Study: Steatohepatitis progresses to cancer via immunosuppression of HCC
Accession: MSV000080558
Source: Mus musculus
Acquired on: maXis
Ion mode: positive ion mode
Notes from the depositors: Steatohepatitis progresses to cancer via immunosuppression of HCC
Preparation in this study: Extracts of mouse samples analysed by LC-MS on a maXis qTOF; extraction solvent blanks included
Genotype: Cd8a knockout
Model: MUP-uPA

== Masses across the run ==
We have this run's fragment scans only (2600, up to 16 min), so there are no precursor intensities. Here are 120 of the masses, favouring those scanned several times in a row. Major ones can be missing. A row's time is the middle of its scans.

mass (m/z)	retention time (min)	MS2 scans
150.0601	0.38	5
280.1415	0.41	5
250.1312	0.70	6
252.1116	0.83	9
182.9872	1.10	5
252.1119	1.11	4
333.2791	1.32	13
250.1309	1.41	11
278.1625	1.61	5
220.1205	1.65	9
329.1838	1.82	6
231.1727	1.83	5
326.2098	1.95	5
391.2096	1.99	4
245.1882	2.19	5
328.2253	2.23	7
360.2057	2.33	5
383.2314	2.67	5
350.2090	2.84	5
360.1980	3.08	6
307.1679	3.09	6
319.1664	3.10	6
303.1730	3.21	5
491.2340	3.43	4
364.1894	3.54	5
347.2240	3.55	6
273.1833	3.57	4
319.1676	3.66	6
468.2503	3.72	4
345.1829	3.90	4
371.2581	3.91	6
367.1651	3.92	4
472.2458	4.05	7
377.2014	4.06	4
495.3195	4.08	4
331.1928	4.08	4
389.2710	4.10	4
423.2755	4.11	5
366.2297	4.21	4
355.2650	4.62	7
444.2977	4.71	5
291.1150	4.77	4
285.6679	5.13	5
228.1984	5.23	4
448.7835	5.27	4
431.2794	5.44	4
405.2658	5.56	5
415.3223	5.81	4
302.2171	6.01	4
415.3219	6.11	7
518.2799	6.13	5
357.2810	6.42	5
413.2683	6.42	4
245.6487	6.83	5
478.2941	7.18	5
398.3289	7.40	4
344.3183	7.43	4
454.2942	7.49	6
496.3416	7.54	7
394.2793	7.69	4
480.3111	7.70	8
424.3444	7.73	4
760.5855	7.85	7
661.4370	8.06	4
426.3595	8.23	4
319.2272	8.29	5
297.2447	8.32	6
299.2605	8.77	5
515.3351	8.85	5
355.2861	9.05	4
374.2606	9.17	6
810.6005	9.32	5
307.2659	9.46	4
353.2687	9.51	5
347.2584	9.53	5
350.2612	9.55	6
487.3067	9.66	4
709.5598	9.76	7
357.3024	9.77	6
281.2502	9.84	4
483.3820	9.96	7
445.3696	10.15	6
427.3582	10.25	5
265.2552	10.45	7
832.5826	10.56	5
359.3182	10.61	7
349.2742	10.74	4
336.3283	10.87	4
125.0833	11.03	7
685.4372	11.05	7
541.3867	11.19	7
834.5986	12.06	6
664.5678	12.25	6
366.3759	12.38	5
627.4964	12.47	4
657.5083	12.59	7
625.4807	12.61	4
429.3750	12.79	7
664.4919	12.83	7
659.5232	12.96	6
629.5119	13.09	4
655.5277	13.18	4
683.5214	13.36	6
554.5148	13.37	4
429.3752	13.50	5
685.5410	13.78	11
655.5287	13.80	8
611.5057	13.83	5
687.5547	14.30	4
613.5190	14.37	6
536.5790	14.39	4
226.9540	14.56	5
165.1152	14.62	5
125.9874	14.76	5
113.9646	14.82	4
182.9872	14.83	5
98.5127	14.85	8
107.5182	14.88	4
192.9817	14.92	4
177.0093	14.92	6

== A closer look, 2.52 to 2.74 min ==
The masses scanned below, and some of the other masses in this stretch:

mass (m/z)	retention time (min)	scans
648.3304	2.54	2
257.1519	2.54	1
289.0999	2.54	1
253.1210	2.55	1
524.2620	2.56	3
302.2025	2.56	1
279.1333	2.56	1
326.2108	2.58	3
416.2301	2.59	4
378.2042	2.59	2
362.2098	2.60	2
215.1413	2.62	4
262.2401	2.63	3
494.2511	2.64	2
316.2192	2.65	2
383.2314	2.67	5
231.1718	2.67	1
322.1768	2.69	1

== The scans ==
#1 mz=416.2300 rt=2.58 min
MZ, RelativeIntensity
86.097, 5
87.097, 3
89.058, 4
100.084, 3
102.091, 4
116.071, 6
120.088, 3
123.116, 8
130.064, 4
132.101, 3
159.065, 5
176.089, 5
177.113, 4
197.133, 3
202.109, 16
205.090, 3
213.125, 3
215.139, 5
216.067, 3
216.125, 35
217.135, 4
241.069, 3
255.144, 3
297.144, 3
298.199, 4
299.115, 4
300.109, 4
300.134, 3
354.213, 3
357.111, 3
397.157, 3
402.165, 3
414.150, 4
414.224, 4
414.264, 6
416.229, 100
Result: Ion C20H34NO8+, likely [M+H]+ of C20H33NO8; structure open. This scan alone may not settle the call.
Chance of each structure for C20H33NO8 [M+H]+: COC(=O)CCC(=O)OCCN1C(C)(C)CC(OC(=O)CCC(=O)O)CC1(C)C (in silico): 0.14; not listed: 0.86
Peaks: 86.097 C5H12N+; 89.058 C4H9O2+; 102.091 C5H12NO+; 116.071 C5H10NO2+; 123.116 C9H15+; 130.064 C9H8N+; 132.101 C6H14NO2+; 159.065 C7H11O4+; 177.113 C8H17O4+; 197.133 C15H17+; 202.109 C9H16NO4+; 216.067 C12H10NO3+; 216.125 C10H18NO4+; 241.069 C11H13O6+ (C9H21NO2 lost); 255.144 C10H23O7+ (C10H11NO lost); 298.199 C16H28NO4+ (C4H6O4 lost); 300.109 C13H18NO7+ (C7H16O lost); 416.229 precursor

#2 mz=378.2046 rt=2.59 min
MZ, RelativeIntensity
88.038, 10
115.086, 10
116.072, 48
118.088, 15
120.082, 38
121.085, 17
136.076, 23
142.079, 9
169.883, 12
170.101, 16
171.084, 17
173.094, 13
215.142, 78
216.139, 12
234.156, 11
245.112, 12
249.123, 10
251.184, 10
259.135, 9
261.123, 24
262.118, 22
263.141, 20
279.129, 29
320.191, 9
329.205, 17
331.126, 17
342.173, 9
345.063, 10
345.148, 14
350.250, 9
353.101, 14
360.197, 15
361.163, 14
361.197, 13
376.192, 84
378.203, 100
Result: Tentative composition C17H29N3NaO5+. Another ion of the same compound would help confirm this.
Peaks: 88.038 C3H6NO2+; 115.086 C5H11N2O+; 116.072 C5H10NO2+; 118.088 C5H12NO2+; 120.082 C8H10N+; 136.076 C8H10NO+; 216.139 C14H18NO+; 234.156 C11H21N3NaO+ (C6H8O4 lost); 251.184 C12H27O5+ (C5H2N3Na lost); 259.135 C16H19O3+; 263.141 C14H19N2O3+; 279.129 C12H20N2NaO4+ (C5H9NO lost); 320.191 C15H27N3NaO3+ (C2H2O2 lost); 329.205 C16H29N2O5+ (CNNa lost); 378.203 precursor

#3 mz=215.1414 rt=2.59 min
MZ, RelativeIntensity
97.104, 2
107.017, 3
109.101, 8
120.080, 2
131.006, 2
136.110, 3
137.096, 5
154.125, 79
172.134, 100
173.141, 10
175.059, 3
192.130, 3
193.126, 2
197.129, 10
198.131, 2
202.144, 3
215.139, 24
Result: Ion C10H19N2O3+, likely [M+H]+ of C10H18N2O3; structure open.
Chance of each structure for C10H18N2O3 [M+H]+: Dethiobiotin, CC1NC(=O)NC1CCCCCC(=O)O: 0.38; 2-[1-[(carbamoylamino)methyl]cyclohexyl]acetic acid, NC(=O)NCC1(CC(=O)O)CCCCC1: 0.16; not listed: 0.46
Peaks: 109.101 C8H13+ (C2H6N2O3 lost); 137.096 C9H13O+ (CH6N2O2 lost); 172.134 C9H18NO2+ (HNCO lost); 197.129 C10H17N2O2+ (H2O lost); 215.139 precursor

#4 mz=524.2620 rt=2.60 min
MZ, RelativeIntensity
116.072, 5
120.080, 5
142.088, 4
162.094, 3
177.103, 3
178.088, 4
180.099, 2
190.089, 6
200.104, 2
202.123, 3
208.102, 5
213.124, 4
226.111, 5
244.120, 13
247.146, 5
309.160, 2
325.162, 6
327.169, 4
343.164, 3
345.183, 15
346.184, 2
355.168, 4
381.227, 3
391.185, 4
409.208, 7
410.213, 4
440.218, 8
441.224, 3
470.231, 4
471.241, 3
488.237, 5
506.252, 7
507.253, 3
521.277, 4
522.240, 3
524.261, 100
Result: C27H32F2N7O2+ fits the precursor's mass; [M+H]+ of C27H31F2N7O2. Structure not assigned.
Peaks: 116.072 C5H10NO2+; 162.094 C7H13FNO2+; 190.089 C6H10F2N5+; 213.124 C8H14FN6+; 381.227 C22H29N4O2+ (C5H3F2N3 lost); 470.231 C25H30F2N5O2+ (C2H2N2 lost); 488.237 C27H28F2N7+ (2 H2O lost); 506.252 C27H30F2N7O+ (H2O lost); 524.261 precursor

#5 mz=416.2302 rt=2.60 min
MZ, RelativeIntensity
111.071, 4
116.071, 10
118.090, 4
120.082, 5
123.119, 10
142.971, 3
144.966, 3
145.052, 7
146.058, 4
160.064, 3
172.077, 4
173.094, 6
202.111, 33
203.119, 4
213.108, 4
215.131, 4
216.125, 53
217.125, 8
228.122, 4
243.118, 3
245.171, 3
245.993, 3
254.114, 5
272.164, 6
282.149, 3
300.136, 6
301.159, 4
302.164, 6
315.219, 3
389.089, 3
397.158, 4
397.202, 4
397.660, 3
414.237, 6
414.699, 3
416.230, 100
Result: Ion C20H34NO8+, likely [M+H]+ of C20H33NO8; structure open. This scan alone may not settle the call.
Chance of each structure for C20H33NO8 [M+H]+: COC(=O)CCC(=O)OCCN1C(C)(C)CC(OC(=O)CCC(=O)O)CC1(C)C (in silico): 0.14; not listed: 0.86
Peaks: 116.071 C5H10NO2+; 120.082 C8H10N+; 172.077 C11H10NO+; 173.094 C12H13O+; 216.125 C10H18NO4+; 228.122 C11H18NO4+ (C9H16O4 lost); 272.164 C17H22NO2+; 282.149 C18H20NO2+; 315.219 C17H31O5+ (C3H3NO3 lost); 416.230 precursor

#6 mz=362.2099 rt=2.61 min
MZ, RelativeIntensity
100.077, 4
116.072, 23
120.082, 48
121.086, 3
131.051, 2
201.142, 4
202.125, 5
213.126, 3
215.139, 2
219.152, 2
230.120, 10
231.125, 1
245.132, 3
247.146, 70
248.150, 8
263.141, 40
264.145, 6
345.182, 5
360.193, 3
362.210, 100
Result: [M+H]+ of C19H27N3O4; a weak lead is Val-Phe-Pro, CC(C)C(N)C(=O)NC(Cc1ccccc1)C(=O)N1CCCC1C(=O)O or something close to it. Class: Carboxylic acids and derivatives.
Peaks: 100.077 C5H10NO+; 116.072 C5H10NO2+; 120.082 C8H10N+; 230.120 C14H16NO2+ (C5H12N2O2 lost); 247.146 C14H19N2O2+ (C5H9NO2 lost); 345.182 C19H25N2O4+ (NH3 lost); 362.210 precursor

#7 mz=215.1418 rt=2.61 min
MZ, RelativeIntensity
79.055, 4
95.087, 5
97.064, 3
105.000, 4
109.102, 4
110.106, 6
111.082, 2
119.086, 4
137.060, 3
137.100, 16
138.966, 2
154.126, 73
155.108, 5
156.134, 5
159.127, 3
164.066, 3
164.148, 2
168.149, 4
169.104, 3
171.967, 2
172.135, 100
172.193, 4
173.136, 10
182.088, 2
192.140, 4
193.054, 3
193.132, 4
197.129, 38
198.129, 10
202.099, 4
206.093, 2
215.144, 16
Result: Ion C10H19N2O3+, likely [M+H]+ of C10H18N2O3; structure open. This scan alone may not settle the call.
Chance of each structure for C10H18N2O3 [M+H]+: Dethiobiotin, CC1NC(=O)NC1CCCCCC(=O)O: 0.35; 2-[1-[(carbamoylamino)methyl]cyclohexyl]acetic acid, NC(=O)NCC1(CC(=O)O)CCCCC1: 0.14; not listed: 0.51
Peaks: 155.108 C9H15O2+ (CH4N2O lost); 172.135 C9H18NO2+ (HNCO lost); 197.129 C10H17N2O2+ (H2O lost)

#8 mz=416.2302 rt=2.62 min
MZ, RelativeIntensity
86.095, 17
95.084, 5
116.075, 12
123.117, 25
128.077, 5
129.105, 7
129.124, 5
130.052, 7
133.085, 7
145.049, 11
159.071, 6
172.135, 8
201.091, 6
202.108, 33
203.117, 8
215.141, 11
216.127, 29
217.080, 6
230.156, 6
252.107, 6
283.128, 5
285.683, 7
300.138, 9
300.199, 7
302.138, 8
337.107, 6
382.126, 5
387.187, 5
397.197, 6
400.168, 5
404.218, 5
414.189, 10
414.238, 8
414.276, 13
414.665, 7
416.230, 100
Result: The ion is C20H34NO8+. This scan alone may not settle the call.

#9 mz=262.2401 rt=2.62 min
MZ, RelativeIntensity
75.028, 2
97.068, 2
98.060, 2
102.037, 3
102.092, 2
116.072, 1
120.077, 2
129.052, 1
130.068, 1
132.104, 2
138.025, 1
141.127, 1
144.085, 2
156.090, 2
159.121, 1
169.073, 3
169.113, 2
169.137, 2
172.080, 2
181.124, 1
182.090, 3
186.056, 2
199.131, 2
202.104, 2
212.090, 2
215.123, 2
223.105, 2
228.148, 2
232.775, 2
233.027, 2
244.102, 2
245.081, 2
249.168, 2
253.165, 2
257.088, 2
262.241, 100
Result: Tentative composition C14H32NO3+. This scan alone may not settle the call.

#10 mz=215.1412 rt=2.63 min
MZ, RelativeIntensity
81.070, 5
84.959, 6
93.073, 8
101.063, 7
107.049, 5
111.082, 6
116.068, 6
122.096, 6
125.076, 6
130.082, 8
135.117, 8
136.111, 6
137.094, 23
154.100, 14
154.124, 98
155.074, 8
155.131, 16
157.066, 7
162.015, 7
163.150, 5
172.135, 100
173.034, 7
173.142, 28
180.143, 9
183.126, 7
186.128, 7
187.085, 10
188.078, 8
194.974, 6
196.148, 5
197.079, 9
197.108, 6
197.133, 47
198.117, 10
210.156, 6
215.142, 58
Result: Precursor loses HNCO to 172.135, C6H6 to 137.094. Low-mass fragments fit 163.150 C12H19+, 111.082 C7H11O+. Formula: undetermined. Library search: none.

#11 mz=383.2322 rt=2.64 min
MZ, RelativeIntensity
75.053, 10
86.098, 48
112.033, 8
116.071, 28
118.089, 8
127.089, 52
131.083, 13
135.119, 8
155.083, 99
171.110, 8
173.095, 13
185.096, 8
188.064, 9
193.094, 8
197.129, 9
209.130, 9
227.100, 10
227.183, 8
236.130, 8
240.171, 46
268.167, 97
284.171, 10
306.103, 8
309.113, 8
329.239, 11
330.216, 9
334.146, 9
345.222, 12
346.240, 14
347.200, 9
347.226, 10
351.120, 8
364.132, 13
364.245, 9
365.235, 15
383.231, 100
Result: Ion C18H31N4O5+, likely [M+H]+ of C18H30N4O5; structure open. This scan alone may not settle the call.
Chance of each structure for C18H30N4O5 [M+H]+: CCC(C)C(NC(=O)C1CCCN1C(=O)CN)C(=O)N1CCCC1C(=O)O: 0.14; CC(C)CC(NC(=O)C1CCCN1C(=O)CN)C(=O)N1CCCC1C(=O)O (in silico): 0.03; not listed: 0.83
Peaks: 75.053 C2H7N2O+; 86.098 C5H12N+; 116.071 C5H10NO2+; 131.083 C5H11N2O2+; 155.083 C7H11N2O2+; 185.096 C13H13O+; 188.064 C6H10N3O4+ (C12H21NO lost); 197.129 C10H17N2O2+ (C8H14N2O3 lost); 227.100 C10H15N2O4+ (C8H16N2O lost); 236.130 C13H18NO3+ (C5H13N3O2 lost); 240.171 C12H22N3O2+ (C6H9NO3 lost); 268.167 C13H22N3O3+ (C5H9NO2 lost); 383.231 precursor

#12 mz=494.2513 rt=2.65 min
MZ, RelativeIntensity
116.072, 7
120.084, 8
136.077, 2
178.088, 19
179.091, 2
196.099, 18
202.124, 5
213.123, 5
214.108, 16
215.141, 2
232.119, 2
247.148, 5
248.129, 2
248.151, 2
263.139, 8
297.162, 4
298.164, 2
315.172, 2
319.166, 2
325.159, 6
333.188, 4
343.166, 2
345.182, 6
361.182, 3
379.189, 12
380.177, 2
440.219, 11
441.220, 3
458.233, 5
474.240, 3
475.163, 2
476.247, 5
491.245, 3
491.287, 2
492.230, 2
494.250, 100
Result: Precursor loses HF to 474.240, 3 H2O to 440.219. Low-mass fragments fit 116.072 C5H10NO2+. Formula: undetermined. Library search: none.

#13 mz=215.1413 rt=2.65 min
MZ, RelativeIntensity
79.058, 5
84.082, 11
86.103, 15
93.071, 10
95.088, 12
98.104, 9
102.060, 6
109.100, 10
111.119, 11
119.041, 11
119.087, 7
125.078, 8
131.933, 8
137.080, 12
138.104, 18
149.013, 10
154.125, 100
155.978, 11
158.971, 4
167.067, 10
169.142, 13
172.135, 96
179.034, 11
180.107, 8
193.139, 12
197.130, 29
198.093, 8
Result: The ion is C10H19N2O3+. This scan alone may not settle the call. Some main peaks are unassigned, so the spectrum may be mixed.

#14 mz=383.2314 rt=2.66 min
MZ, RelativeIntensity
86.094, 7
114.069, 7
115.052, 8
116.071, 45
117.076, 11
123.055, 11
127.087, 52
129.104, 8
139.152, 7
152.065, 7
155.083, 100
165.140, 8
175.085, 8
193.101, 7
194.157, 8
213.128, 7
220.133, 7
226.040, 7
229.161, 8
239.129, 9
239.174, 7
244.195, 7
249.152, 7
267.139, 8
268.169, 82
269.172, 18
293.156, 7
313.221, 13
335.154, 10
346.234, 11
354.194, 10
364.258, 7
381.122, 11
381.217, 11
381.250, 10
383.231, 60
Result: Ion C18H31N4O5+, likely [M+H]+ of C18H30N4O5; structure open. This scan alone may not settle the call.
Chance of each structure for C18H30N4O5 [M+H]+: CCC(C)C(NC(=O)C1CCCN1C(=O)CN)C(=O)N1CCCC1C(=O)O: 0.14; CC(C)CC(NC(=O)C1CCCN1C(=O)CN)C(=O)N1CCCC1C(=O)O (in silico): 0.03; not listed: 0.83
Peaks: 115.052 C9H7+; 116.071 C5H10NO2+; 123.055 C6H7N2O+; 127.087 C6H11N2O+; 129.104 C6H13N2O+; 152.065 C3H10N3O4+; 155.083 C7H11N2O2+; 165.140 C10H17N2+; 175.085 C10H11N2O+; 193.101 C15H13+; 213.128 C15H17O+; 220.133 C13H18NO2+ (C5H13N3O3 lost); 239.129 C13H19O4+ (C5H12N4O lost); 239.174 C13H23N2O2+ (C5H8N2O3 lost); 313.221 C15H29N4O3+ (C3H2O2 lost); 383.231 precursor

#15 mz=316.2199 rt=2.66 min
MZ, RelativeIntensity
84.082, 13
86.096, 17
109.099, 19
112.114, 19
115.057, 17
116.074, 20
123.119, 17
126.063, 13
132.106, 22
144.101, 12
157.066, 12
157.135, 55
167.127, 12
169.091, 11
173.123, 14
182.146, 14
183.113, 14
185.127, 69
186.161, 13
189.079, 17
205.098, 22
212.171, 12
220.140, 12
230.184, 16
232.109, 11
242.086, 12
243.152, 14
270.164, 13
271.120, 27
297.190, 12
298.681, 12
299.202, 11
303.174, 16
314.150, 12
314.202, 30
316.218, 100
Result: Low-mass fragments fit 112.114 C7H14N+, 86.096 C5H12N+, 84.082 C5H10N+. Possible markers: 86.096 (leucine or isoleucine immonium), 84.082 (lysine or pipecolate immonium). Formula: undetermined. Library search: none.

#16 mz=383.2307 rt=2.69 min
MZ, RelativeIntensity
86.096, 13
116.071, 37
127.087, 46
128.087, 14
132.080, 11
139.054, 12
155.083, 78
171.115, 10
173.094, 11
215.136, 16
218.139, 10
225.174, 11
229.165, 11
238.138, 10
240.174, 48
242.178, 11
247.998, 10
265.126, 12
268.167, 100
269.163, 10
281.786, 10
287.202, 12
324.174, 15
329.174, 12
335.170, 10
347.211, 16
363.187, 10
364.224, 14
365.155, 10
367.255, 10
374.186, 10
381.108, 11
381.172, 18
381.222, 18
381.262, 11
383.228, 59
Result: Ion C18H31N4O5+, likely [M+H]+ of C18H30N4O5; structure open. This scan alone may not settle the call.
Chance of each structure for C18H30N4O5 [M+H]+: CCC(C)C(NC(=O)C1CCCN1C(=O)CN)C(=O)N1CCCC1C(=O)O: 0.10; not listed: 0.90
Peaks: 86.096 C5H12N+; 116.071 C5H10NO2+; 127.087 C6H11N2O+; 132.080 C9H10N+; 139.054 C11H7+; 155.083 C7H11N2O2+; 171.115 C13H15+; 215.136 C10H19N2O3+ (C8H12N2O2 lost); 218.139 C10H20NO4+ (C8H11N3O lost); 229.165 C10H21N4O2+ (C8H10O3 lost); 238.138 C8H20N3O5+ (C10H11N lost); 240.174 C17H22N+; 335.170 C16H23N4O4+; 347.211 C18H27N4O3+ (2 H2O lost); 383.228 precursor

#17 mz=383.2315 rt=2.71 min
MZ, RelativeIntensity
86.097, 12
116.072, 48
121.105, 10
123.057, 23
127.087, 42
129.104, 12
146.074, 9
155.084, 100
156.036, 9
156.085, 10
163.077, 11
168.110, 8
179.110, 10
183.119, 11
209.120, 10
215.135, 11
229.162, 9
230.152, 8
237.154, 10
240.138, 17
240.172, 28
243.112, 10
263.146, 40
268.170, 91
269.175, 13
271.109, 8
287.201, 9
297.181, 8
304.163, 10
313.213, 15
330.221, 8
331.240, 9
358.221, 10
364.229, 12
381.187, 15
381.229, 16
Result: Ion C18H31N4O5+, likely [M+H]+ of C18H30N4O5; structure open. This scan alone may not settle the call.
Chance of each structure for C18H30N4O5 [M+H]+: CCC(C)C(NC(=O)C1CCCN1C(=O)CN)C(=O)N1CCCC1C(=O)O: 0.10; not listed: 0.90
Peaks: 86.097 C5H12N+; 116.072 C5H10NO2+; 127.087 C6H11N2O+; 129.104 C6H13N2O+; 155.084 C12H11+; 163.077 C10H11O2+; 183.119 C14H15+; 237.154 C8H21N4O4+ (C10H10O lost); 240.138 C16H18NO+; 297.181 C15H25N2O4+ (C3H6N2O lost); 304.163 C16H22N3O3+; 313.213 C16H29N2O4+ (C2H2N2O lost)

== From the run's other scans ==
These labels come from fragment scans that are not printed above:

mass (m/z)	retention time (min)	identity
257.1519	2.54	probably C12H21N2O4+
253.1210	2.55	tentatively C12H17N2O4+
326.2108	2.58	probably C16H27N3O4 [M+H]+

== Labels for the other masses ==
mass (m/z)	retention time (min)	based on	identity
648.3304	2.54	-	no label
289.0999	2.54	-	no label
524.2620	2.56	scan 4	probably C27H31F2N7O2 [M+H]+
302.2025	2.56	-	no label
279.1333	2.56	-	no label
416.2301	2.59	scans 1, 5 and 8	probably C20H33NO8 [M+H]+
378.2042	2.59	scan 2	tentatively C17H29N3NaO5+
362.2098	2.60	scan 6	tentatively Val-Phe-Pro or an isomer, C19H27N3O4 [M+H]+
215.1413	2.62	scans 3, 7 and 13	probably C10H18N2O3 [M+H]+
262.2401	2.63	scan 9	tentatively C14H32NO3+
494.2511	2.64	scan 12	no label
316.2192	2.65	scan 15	no label
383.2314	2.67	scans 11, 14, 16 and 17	probably C18H30N4O5 [M+H]+
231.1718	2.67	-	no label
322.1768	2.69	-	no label